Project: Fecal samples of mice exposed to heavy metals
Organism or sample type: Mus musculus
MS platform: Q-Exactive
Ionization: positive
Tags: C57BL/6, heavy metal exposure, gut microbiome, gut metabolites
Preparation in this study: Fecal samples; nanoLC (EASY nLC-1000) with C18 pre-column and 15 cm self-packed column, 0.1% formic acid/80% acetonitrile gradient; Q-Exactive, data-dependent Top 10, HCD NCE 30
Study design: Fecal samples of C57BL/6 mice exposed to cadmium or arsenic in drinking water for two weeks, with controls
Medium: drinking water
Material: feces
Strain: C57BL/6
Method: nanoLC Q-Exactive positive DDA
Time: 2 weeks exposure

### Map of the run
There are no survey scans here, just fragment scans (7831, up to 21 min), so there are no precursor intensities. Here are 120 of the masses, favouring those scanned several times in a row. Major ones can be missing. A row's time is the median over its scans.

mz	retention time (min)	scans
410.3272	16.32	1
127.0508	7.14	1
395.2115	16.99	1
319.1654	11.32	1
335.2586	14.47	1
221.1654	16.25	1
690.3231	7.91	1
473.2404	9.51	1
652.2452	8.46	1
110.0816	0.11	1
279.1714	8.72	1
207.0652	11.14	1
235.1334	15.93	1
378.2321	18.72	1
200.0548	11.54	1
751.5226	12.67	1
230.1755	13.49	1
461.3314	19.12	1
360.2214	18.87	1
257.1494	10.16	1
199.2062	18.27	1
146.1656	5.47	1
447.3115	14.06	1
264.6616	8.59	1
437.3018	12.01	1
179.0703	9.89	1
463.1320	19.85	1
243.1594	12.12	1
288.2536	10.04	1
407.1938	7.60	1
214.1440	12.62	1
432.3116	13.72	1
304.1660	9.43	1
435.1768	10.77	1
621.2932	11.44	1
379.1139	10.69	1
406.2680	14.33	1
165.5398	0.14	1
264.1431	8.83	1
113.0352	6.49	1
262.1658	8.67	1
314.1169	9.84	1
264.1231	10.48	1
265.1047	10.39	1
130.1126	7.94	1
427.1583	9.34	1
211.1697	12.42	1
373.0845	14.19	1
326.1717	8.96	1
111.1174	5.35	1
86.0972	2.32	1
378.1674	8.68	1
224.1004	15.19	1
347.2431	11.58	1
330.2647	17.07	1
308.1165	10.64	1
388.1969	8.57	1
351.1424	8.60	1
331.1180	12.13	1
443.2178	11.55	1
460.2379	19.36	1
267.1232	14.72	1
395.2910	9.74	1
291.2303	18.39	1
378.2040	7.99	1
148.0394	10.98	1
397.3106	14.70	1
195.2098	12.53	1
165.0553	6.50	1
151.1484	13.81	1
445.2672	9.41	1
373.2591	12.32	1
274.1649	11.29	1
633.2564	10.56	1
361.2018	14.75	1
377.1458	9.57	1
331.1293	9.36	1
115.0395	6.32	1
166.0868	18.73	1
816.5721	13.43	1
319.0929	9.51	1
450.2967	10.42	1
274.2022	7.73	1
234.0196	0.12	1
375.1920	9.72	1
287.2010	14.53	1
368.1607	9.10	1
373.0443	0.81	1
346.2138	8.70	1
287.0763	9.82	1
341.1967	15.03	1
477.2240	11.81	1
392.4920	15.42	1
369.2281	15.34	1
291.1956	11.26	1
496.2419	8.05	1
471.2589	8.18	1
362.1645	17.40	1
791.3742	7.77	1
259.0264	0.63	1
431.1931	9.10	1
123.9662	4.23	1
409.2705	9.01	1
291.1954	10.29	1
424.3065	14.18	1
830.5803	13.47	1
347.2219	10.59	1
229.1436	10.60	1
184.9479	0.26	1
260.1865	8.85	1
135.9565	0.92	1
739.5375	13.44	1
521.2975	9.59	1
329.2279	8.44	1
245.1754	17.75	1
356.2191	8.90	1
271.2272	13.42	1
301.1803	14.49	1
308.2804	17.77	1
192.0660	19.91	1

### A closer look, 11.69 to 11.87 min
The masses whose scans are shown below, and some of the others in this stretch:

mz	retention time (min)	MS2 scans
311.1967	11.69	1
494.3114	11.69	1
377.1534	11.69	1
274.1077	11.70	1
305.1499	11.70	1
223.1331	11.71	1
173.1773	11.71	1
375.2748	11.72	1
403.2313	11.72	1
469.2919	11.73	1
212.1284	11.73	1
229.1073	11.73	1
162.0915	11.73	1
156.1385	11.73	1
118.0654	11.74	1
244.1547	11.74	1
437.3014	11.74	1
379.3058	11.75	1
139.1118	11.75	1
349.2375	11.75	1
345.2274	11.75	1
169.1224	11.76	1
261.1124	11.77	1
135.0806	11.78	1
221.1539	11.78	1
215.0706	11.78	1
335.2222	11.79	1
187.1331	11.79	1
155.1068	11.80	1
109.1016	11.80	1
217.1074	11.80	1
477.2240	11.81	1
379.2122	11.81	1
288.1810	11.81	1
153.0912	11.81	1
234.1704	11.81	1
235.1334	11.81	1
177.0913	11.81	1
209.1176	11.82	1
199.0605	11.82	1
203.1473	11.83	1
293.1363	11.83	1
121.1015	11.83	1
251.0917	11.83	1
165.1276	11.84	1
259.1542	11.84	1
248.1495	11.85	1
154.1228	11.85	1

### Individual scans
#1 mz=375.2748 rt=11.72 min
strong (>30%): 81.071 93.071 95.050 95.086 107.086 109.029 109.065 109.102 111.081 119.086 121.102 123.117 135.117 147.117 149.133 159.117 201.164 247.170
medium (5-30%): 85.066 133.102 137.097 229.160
Likely formula C20H38O6 ([M+H]+, ion C20H39O6+).
Fragment ions: 81.071 C6H9+; 85.066 C5H9O+; 93.071 C7H9+; 95.050 C6H7O+; 95.086 C7H11+; 107.086 C8H11+; 109.029 C6H5O2+; 109.065 C7H9O+; 109.102 C8H13+; 111.081 C7H11O+; 119.086 C9H11+; 121.102 C9H13+; 123.117 C9H15+; 133.102 C10H13+; 135.117 C10H15+; 137.097 C9H13O+; 147.117 C11H15+; 149.133 C11H17+; 159.117 C12H15+; 201.164 C15H21+

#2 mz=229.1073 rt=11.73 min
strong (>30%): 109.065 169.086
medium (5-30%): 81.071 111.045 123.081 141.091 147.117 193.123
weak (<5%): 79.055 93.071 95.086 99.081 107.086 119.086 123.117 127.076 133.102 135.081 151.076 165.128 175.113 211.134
Likely formula C11H16O5 ([M+H]+, ion C11H17O5+).
Fragment ions: 81.071 C6H9+; 95.086 C7H11+; 109.065 C7H9O+; 111.045 C6H7O2+; 123.081 C8H11O+; 127.076 C7H11O2+; 141.091 C8H13O2+ (loss of C3H4O3); 169.086 C9H13O3+ (loss of C2H4O2)

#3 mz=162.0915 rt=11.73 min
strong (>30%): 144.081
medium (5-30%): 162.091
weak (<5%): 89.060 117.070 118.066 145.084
Likely formula C10H11NO ([M+H]+, ion C10H12NO+). Class: Indoles and derivatives.
Fragment ions: 144.081 C10H10N+ (loss of H2O); 162.091 C10H12NO+ (precursor)
Ranked candidates for C10H11NO [M+H]+: Indole-3-ethanol, OCCc1c[nH]c2ccccc12: 0.32; 2-(2H-isoindol-5-yl)ethanol, OCCc1ccc2c[nH]cc2c1: 0.03; other: 0.65

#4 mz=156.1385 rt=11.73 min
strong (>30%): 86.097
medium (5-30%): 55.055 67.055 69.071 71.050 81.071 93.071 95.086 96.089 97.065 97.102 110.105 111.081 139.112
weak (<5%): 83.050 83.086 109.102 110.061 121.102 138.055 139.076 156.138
The ion is C9H18NO+.
Fragment ions: 55.055 C4H7+; 67.055 C5H7+ (loss of C4H11NO); 69.071 C5H9+ (loss of C4H9NO); 71.050 C4H7O+ (loss of C5H11N); 81.071 C6H9+ (loss of C3H9NO); 83.086 C6H11+ (loss of C3H7NO); 86.097 C5H12N+ (loss of C4H6O); 93.071 C7H9+; 95.086 C7H11+ (loss of C2H7NO); 97.065 C6H9O+ (loss of C3H9N); 97.102 C7H13+ (loss of C2H5NO); 109.102 C8H13+ (loss of CH5NO); 111.081 C7H11O+ (loss of C2H7N); 121.102 C9H13+ (loss of H2O + NH3); 139.112 C9H15O+ (loss of NH3); 156.138 C9H18NO+ (precursor)

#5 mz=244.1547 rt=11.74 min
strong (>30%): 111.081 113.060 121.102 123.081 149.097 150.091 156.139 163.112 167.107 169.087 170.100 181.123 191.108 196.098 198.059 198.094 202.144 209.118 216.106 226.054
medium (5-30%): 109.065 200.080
The ion is C12H22NO4+.
Fragment ions: 109.065 C7H9O+; 111.081 C7H11O+; 113.060 C6H9O2+; 121.102 C9H13+; 123.081 C8H11O+; 149.097 C10H13O+; 150.091 C9H12NO+; 156.139 C9H18NO+ (loss of C3H4O3); 163.112 C11H15O+; 167.107 C10H15O2+ (loss of C2H7NO2); 169.087 C9H13O3+ (loss of C3H9NO); 181.123 C11H17O2+ (loss of CH5NO2); 191.108 C12H15O2+ (loss of 2 H2O + NH3); 196.098 C10H14NO3+; 202.144 C10H20NO3+ (loss of C2H2O); 209.118 C12H17O3+ (loss of H2O + NH3)

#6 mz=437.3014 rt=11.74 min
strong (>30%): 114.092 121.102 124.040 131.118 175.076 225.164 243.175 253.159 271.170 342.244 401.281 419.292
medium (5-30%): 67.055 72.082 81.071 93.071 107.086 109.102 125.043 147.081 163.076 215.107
Likely formula C24H40N2O5 ([M+H]+, ion C24H41N2O5+).
Fragment ions: 67.055 C5H7+; 72.082 C4H10N+; 81.071 C6H9+; 93.071 C7H9+; 107.086 C8H11+; 109.102 C8H13+; 114.092 C6H12NO+; 121.102 C9H13+; 124.040 C6H6NO2+; 131.118 C6H15N2O+; 147.081 C10H11O+; 163.076 C10H11O2+; 175.076 C11H11O2+; 215.107 C14H15O2+; 225.164 C17H21+; 243.175 C17H23O+; 342.244 C22H32NO2+; 401.281 C24H37N2O3+ (loss of 2 H2O); 419.292 C24H39N2O4+ (loss of H2O)

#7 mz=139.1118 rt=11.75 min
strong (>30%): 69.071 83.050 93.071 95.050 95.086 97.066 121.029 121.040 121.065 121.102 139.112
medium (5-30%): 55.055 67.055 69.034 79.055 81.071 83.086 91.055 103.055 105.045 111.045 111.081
The ion is C9H15O+.
Fragment ions: 55.055 C4H7+ (loss of C5H8O); 67.055 C5H7+ (loss of C4H8O); 69.034 C4H5O+ (loss of C5H10); 69.071 C5H9+ (loss of C4H6O); 79.055 C6H7+ (loss of C3H8O); 81.071 C6H9+ (loss of C3H6O); 83.050 C5H7O+ (loss of C4H8); 83.086 C6H11+ (loss of C3H4O); 91.055 C7H7+; 93.071 C7H9+ (loss of C2H6O); 95.050 C6H7O+ (loss of C3H8); 95.086 C7H11+ (loss of C2H4O); 97.066 C6H9O+ (loss of C3H6); 111.081 C7H11O+ (loss of C2H4); 121.102 C9H13+ (loss of H2O); 139.112 C9H15O+ (precursor)

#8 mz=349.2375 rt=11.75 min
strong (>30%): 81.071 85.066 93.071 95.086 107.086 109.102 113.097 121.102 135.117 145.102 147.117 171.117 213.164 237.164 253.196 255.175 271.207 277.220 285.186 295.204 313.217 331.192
Likely formula C21H32O4 ([M+H]+, ion C21H33O4+).
Fragment ions: 81.071 C6H9+; 85.066 C5H9O+; 93.071 C7H9+; 95.086 C7H11+; 107.086 C8H11+; 109.102 C8H13+; 113.097 C7H13O+; 121.102 C9H13+; 135.117 C10H15+; 145.102 C11H13+; 147.117 C11H15+; 171.117 C13H15+; 213.164 C16H21+; 237.164 C18H21+; 253.196 C19H25+; 255.175 C18H23O+; 271.207 C19H27O+ (loss of C2H6O3); 285.186 C19H25O2+; 313.217 C21H29O2+ (loss of 2 H2O)
Ranked candidates: CC(=O)C1(O)CCC2C3CCC4CC(O)CCC4(C)C3C(=O)CC21C as [M+H]+: 0.40; CC(=O)OC1(O)CCC2(C)C(CCC3C4CCC(=O)C4(C)CCC32)C1 as [M+H]+: 0.06; 5beta-dihydrocorticosterone, CC12CC(O)C3C(CCC4CC(=O)CCC43C)C1CCC2C(=O)CO as [M+H]+: 0.05; CC(=O)OC1CCC2C3CC(O)C4CC(=O)CCC4(C)C3CCC12C as [M+H]+: 0.04; Cortolone, CC12CCC(O)CC1CCC1C2C(=O)CC2(C)C1CCC2(O)C(O)CO as [M+H-H2O]+: 0.03; other: 0.42

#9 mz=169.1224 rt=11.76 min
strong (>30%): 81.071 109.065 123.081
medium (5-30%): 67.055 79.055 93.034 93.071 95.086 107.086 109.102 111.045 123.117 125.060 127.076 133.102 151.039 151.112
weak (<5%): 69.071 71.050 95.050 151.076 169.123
The ion is C10H17O2+.
Fragment ions: 67.055 C5H7+; 69.071 C5H9+; 79.055 C6H7+ (loss of C4H10O2); 81.071 C6H9+ (loss of C4H8O2); 93.071 C7H9+ (loss of C3H8O2); 95.050 C6H7O+ (loss of C4H10O); 95.086 C7H11+ (loss of C3H6O2); 107.086 C8H11+ (loss of C2H6O2); 109.065 C7H9O+ (loss of C3H8O); 109.102 C8H13+ (loss of C2H4O2); 111.045 C6H7O2+ (loss of C4H10); 123.081 C8H11O+ (loss of C2H6O); 123.117 C9H15+ (loss of CH2O2); 125.060 C7H9O2+ (loss of C3H8); 127.076 C7H11O2+ (loss of C3H6); 133.102 C10H13+ (loss of 2 H2O); 151.112 C10H15O+ (loss of H2O); 169.123 C10H17O2+ (precursor)

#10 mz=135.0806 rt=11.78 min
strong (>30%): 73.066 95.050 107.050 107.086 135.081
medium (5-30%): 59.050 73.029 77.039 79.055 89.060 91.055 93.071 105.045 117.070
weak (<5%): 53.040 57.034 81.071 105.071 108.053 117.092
The ion is C9H11O+.
Fragment ions: 53.040 C4H5+ (loss of C5H6O); 59.050 C3H7O+ (loss of C6H4); 77.039 C6H5+ (loss of C3H6O); 79.055 C6H7+ (loss of C3H4O); 91.055 C7H7+ (loss of C2H4O); 93.071 C7H9+ (loss of C2H2O); 95.050 C6H7O+ (loss of C3H4); 107.050 C7H7O+ (loss of C2H4); 107.086 C8H11+ (loss of CO); 117.070 C9H9+ (loss of H2O); 135.081 C9H11O+ (precursor)

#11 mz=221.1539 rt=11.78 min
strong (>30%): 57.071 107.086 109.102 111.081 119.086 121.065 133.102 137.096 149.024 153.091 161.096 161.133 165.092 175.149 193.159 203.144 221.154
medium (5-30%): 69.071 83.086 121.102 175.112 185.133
The ion is C14H21O2+.
Fragment ions: 57.071 C4H9+; 69.071 C5H9+; 83.086 C6H11+; 107.086 C8H11+; 109.102 C8H13+; 111.081 C7H11O+; 119.086 C9H11+; 121.065 C8H9O+; 121.102 C9H13+; 133.102 C10H13+ (loss of C4H8O2); 137.096 C9H13O+ (loss of C5H8O); 153.091 C9H13O2+ (loss of C5H8); 161.096 C11H13O+ (loss of C3H8O); 161.133 C12H17+ (loss of C2H4O2); 165.092 C10H13O2+ (loss of C4H8); 175.112 C12H15O+ (loss of C2H6O); 175.149 C13H19+ (loss of CH2O2); 185.133 C14H17+ (loss of 2 H2O); 193.159 C13H21O+ (loss of CO); 203.144 C14H19O+ (loss of H2O); 221.154 C14H21O2+ (precursor)

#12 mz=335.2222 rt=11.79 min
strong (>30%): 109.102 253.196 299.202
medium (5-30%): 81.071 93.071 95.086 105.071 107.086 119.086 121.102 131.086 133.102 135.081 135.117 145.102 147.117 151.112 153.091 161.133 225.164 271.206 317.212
Level 3: related to the [M+H-H2O]+ ion of cholic acid, CC(CCC(=O)O)C1CCC2C3C(O)CC4CC(O)CCC4(C)C3CC(O)C12C, with -C4H8 (-56.0626 Da). Ion formula C20H31O4+. Treat the relationship as a lead only.
Fragment ions: 81.071 C6H9+; 93.071 C7H9+; 95.086 C7H11+; 105.071 C8H9+; 107.086 C8H11+; 109.102 C8H13+; 119.086 C9H11+; 121.102 C9H13+; 131.086 C10H11+; 133.102 C10H13+; 135.117 C10H15+; 145.102 C11H13+; 147.117 C11H15+; 161.133 C12H17+; 253.196 C19H25+; 299.202 C20H27O2+ (loss of 2 H2O); 317.212 C20H29O3+ (loss of H2O)

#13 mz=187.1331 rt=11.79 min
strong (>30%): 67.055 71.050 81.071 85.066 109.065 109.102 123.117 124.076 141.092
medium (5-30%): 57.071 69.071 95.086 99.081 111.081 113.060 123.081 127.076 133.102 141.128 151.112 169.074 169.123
The ion is C10H19O3+.
Fragment ions: 57.071 C4H9+; 67.055 C5H7+; 69.071 C5H9+; 71.050 C4H7O+; 81.071 C6H9+; 85.066 C5H9O+; 95.086 C7H11+ (loss of C3H8O3); 99.081 C6H11O+ (loss of C4H8O2); 109.065 C7H9O+; 109.102 C8H13+ (loss of C2H6O3); 111.081 C7H11O+ (loss of C3H8O2); 113.060 C6H9O2+ (loss of C4H10O); 123.081 C8H11O+; 123.117 C9H15+ (loss of CH2O2 + H2O); 127.076 C7H11O2+ (loss of C3H8O); 133.102 C10H13+ (loss of 3 H2O); 141.092 C8H13O2+ (loss of C2H6O); 141.128 C9H17O+ (loss of CH2O2); 151.112 C10H15O+ (loss of 2 H2O); 169.123 C10H17O2+ (loss of H2O)

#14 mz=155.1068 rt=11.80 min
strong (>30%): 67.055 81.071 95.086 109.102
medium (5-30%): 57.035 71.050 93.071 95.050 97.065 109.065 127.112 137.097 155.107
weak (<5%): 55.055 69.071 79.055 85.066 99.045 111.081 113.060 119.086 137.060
Likely formula C9H14O2 ([M+H]+, ion C9H15O2+).
Fragment ions: 55.055 C4H7+; 57.035 C3H5O+ (loss of C6H10O); 67.055 C5H7+ (loss of C4H8O2); 69.071 C5H9+ (loss of C4H6O2); 71.050 C4H7O+ (loss of C5H8O); 81.071 C6H9+ (loss of C3H6O2); 85.066 C5H9O+ (loss of C4H6O); 93.071 C7H9+ (loss of C2H6O2); 95.050 C6H7O+ (loss of C3H8O); 95.086 C7H11+ (loss of C2H4O2); 97.065 C6H9O+ (loss of C3H6O); 109.065 C7H9O+ (loss of C2H6O); 109.102 C8H13+ (loss of CH2O2); 119.086 C9H11+ (loss of 2 H2O); 127.112 C8H15O+ (loss of CO); 137.097 C9H13O+ (loss of H2O); 155.107 C9H15O2+ (precursor)
Ranked candidates for C9H14O2 [M+H]+: 5-pent-1-enyloxolan-2-one, CCCC=CC1CCC(=O)O1: 0.11; other: 0.89

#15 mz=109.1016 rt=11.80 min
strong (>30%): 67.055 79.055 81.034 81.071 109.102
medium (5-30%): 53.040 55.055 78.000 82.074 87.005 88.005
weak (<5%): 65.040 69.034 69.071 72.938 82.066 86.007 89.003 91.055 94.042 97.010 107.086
The ion is C8H13+.
Fragment ions: 53.040 C4H5+ (loss of C4H8); 55.055 C4H7+ (loss of C4H6); 65.040 C5H5+ (loss of C3H8); 67.055 C5H7+ (loss of C3H6); 79.055 C6H7+ (loss of C2H6); 81.071 C6H9+ (loss of C2H4); 109.102 C8H13+ (precursor)

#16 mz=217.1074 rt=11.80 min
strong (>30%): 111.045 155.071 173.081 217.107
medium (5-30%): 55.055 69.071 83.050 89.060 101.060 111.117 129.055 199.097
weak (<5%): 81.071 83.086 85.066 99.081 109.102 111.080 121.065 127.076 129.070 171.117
The ion is C10H17O5+.
Fragment ions: 55.055 C4H7+; 69.071 C5H9+; 83.050 C5H7O+; 85.066 C5H9O+; 89.060 C4H9O2+; 101.060 C5H9O2+; 111.045 C6H7O2+; 111.117 C8H15+; 129.055 C6H9O3+ (loss of C4H8O2); 155.071 C8H11O3+ (loss of C2H6O2); 173.081 C8H13O4+ (loss of C2H4O); 199.097 C10H15O4+ (loss of H2O); 217.107 C10H17O5+ (precursor)

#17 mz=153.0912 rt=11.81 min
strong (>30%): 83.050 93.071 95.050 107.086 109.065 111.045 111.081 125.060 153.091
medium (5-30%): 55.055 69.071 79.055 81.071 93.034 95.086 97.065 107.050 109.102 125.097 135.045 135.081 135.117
The ion is C9H13O2+.
Fragment ions: 55.055 C4H7+ (loss of C5H6O2); 69.071 C5H9+ (loss of C4H4O2); 79.055 C6H7+ (loss of C3H6O2); 81.071 C6H9+ (loss of C3H4O2); 83.050 C5H7O+ (loss of C4H6O); 93.034 C6H5O+ (loss of C3H8O); 93.071 C7H9+ (loss of C2H4O2); 95.050 C6H7O+ (loss of C3H6O); 95.086 C7H11+ (loss of C2H2O2); 97.065 C6H9O+ (loss of C3H4O); 107.050 C7H7O+ (loss of C2H6O); 107.086 C8H11+ (loss of CH2O2); 109.065 C7H9O+ (loss of C2H4O); 109.102 C8H13+ (loss of CO2); 111.045 C6H7O2+ (loss of C3H6); 111.081 C7H11O+ (loss of C2H2O); 125.060 C7H9O2+ (loss of C2H4); 125.097 C8H13O+ (loss of CO); 135.081 C9H11O+ (loss of H2O); 153.091 C9H13O2+ (precursor)

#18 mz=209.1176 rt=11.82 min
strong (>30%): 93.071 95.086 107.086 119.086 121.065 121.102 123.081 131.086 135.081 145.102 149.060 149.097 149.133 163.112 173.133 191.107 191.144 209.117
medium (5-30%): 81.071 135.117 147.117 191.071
The ion is C12H17O3+.
Fragment ions: 81.071 C6H9+; 93.071 C7H9+; 95.086 C7H11+; 107.086 C8H11+; 119.086 C9H11+ (loss of C3H6O3); 121.065 C8H9O+ (loss of C4H8O2); 121.102 C9H13+ (loss of C3H4O3); 123.081 C8H11O+ (loss of C4H6O2); 131.086 C10H11+ (loss of C2H6O3); 135.081 C9H11O+ (loss of C3H6O2); 135.117 C10H15+ (loss of C2H2O3); 145.102 C11H13+ (loss of CH2O2 + H2O); 147.117 C11H15+ (loss of CH2O3); 149.060 C9H9O2+ (loss of C3H8O); 149.097 C10H13O+ (loss of C2H4O2); 163.112 C11H15O+ (loss of CH2O2); 191.107 C12H15O2+ (loss of H2O); 209.117 C12H17O3+ (precursor)

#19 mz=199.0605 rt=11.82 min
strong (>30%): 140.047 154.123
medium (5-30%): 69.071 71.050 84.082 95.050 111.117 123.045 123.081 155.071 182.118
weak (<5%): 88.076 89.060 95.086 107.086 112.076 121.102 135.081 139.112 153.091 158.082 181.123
Losses from the precursor: CO2 to 155.071. Fragments with one fitting formula: 95.050 C6H7O+, 71.050 C4H7O+, 69.071 C5H9+. Formula: undetermined. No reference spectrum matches.

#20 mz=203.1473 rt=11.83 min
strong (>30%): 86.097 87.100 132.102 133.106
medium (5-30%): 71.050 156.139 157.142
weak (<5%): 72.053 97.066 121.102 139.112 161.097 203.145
Likely formula C10H19NO3 ([M+H]+, ion C10H20NO3+). Class: Carboxylic acids and derivatives. The selected precursor is its M+1 isotope peak.

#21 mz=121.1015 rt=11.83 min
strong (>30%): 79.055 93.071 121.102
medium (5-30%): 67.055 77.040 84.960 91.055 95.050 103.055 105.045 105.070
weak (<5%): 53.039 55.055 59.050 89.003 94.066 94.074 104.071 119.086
The ion is C9H13+.
Fragment ions: 67.055 C5H7+ (loss of C4H6); 77.040 C6H5+ (loss of C3H8); 79.055 C6H7+ (loss of C3H6); 91.055 C7H7+ (loss of C2H6); 93.071 C7H9+ (loss of C2H4); 105.070 C8H9+ (loss of CH4); 121.102 C9H13+ (precursor)
Ranked candidates for C9H14O [M+H-H2O]+: 2-methylocta-3,5,7-trien-2-ol, C=CC=CC=CC(C)(C)O: 0.06; nona-3,5,7-trien-2-ol, CC=CC=CC=CC(C)O: 0.06; 2,6-dimethylhept-5-en-3-yn-2-ol, CC(C)=CC#CC(C)(C)O: 0.04; other: 0.84

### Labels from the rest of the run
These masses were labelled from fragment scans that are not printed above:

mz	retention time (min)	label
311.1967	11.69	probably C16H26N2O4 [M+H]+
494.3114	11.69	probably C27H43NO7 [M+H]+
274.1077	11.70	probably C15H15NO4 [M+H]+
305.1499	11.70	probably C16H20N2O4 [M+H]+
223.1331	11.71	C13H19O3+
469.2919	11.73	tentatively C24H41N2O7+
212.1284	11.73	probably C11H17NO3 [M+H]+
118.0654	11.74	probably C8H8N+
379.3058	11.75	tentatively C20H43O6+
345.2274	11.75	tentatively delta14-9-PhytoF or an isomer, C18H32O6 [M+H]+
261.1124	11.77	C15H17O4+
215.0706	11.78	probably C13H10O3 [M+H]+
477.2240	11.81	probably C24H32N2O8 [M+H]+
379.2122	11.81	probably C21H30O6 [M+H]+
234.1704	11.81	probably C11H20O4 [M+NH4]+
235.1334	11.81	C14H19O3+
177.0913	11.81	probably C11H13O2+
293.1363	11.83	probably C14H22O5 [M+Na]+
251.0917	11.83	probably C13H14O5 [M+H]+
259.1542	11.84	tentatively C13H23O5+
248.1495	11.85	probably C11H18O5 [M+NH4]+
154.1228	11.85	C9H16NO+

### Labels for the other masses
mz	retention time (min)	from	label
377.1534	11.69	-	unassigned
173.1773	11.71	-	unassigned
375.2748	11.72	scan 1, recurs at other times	probably C20H38O6 [M+H]+ (perhaps background, or a peak's tail)
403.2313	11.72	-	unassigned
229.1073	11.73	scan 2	probably C11H16O5 [M+H]+
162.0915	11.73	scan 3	probably C10H11NO [M+H]+
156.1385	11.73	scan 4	C9H18NO+
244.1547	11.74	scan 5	C12H22NO4+
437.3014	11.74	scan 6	probably C24H40N2O5 [M+H]+
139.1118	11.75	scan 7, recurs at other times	C9H15O+ (perhaps background, or a peak's tail)
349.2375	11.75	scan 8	probably C21H32O4 [M+H]+
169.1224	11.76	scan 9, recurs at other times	C10H17O2+ (perhaps background, or a peak's tail)
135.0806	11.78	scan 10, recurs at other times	C9H11O+ (perhaps background, or a peak's tail)
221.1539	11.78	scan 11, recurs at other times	C14H21O2+ (perhaps background, or a peak's tail)
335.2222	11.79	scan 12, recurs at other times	C20H31O4+ (perhaps background, or a peak's tail)
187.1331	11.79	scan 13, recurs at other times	C10H19O3+ (perhaps background, or a peak's tail)
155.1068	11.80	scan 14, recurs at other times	probably C9H14O2 [M+H]+ (perhaps background, or a peak's tail)
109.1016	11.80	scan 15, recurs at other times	C8H13+ (perhaps background, or a peak's tail)
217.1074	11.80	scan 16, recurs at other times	C10H17O5+ (perhaps background, or a peak's tail)
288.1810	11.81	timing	probably [M+NH4]+ of the molecule that gives 293.1363 (C14H22O5)
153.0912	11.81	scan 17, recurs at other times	C9H13O2+ (perhaps background, or a peak's tail)
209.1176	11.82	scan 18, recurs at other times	C12H17O3+ (perhaps background, or a peak's tail)
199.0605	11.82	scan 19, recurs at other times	unassigned (perhaps background, or a peak's tail)
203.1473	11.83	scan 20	perhaps an isotope peak of C10H20NO3+
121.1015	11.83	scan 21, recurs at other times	C9H13+ (perhaps background, or a peak's tail)
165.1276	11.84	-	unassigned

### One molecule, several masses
- At 11.83 min, 2 masses probably come from one molecule, C14H22O5: 293.1363 [M+Na]+ and 288.1810 [M+NH4]+.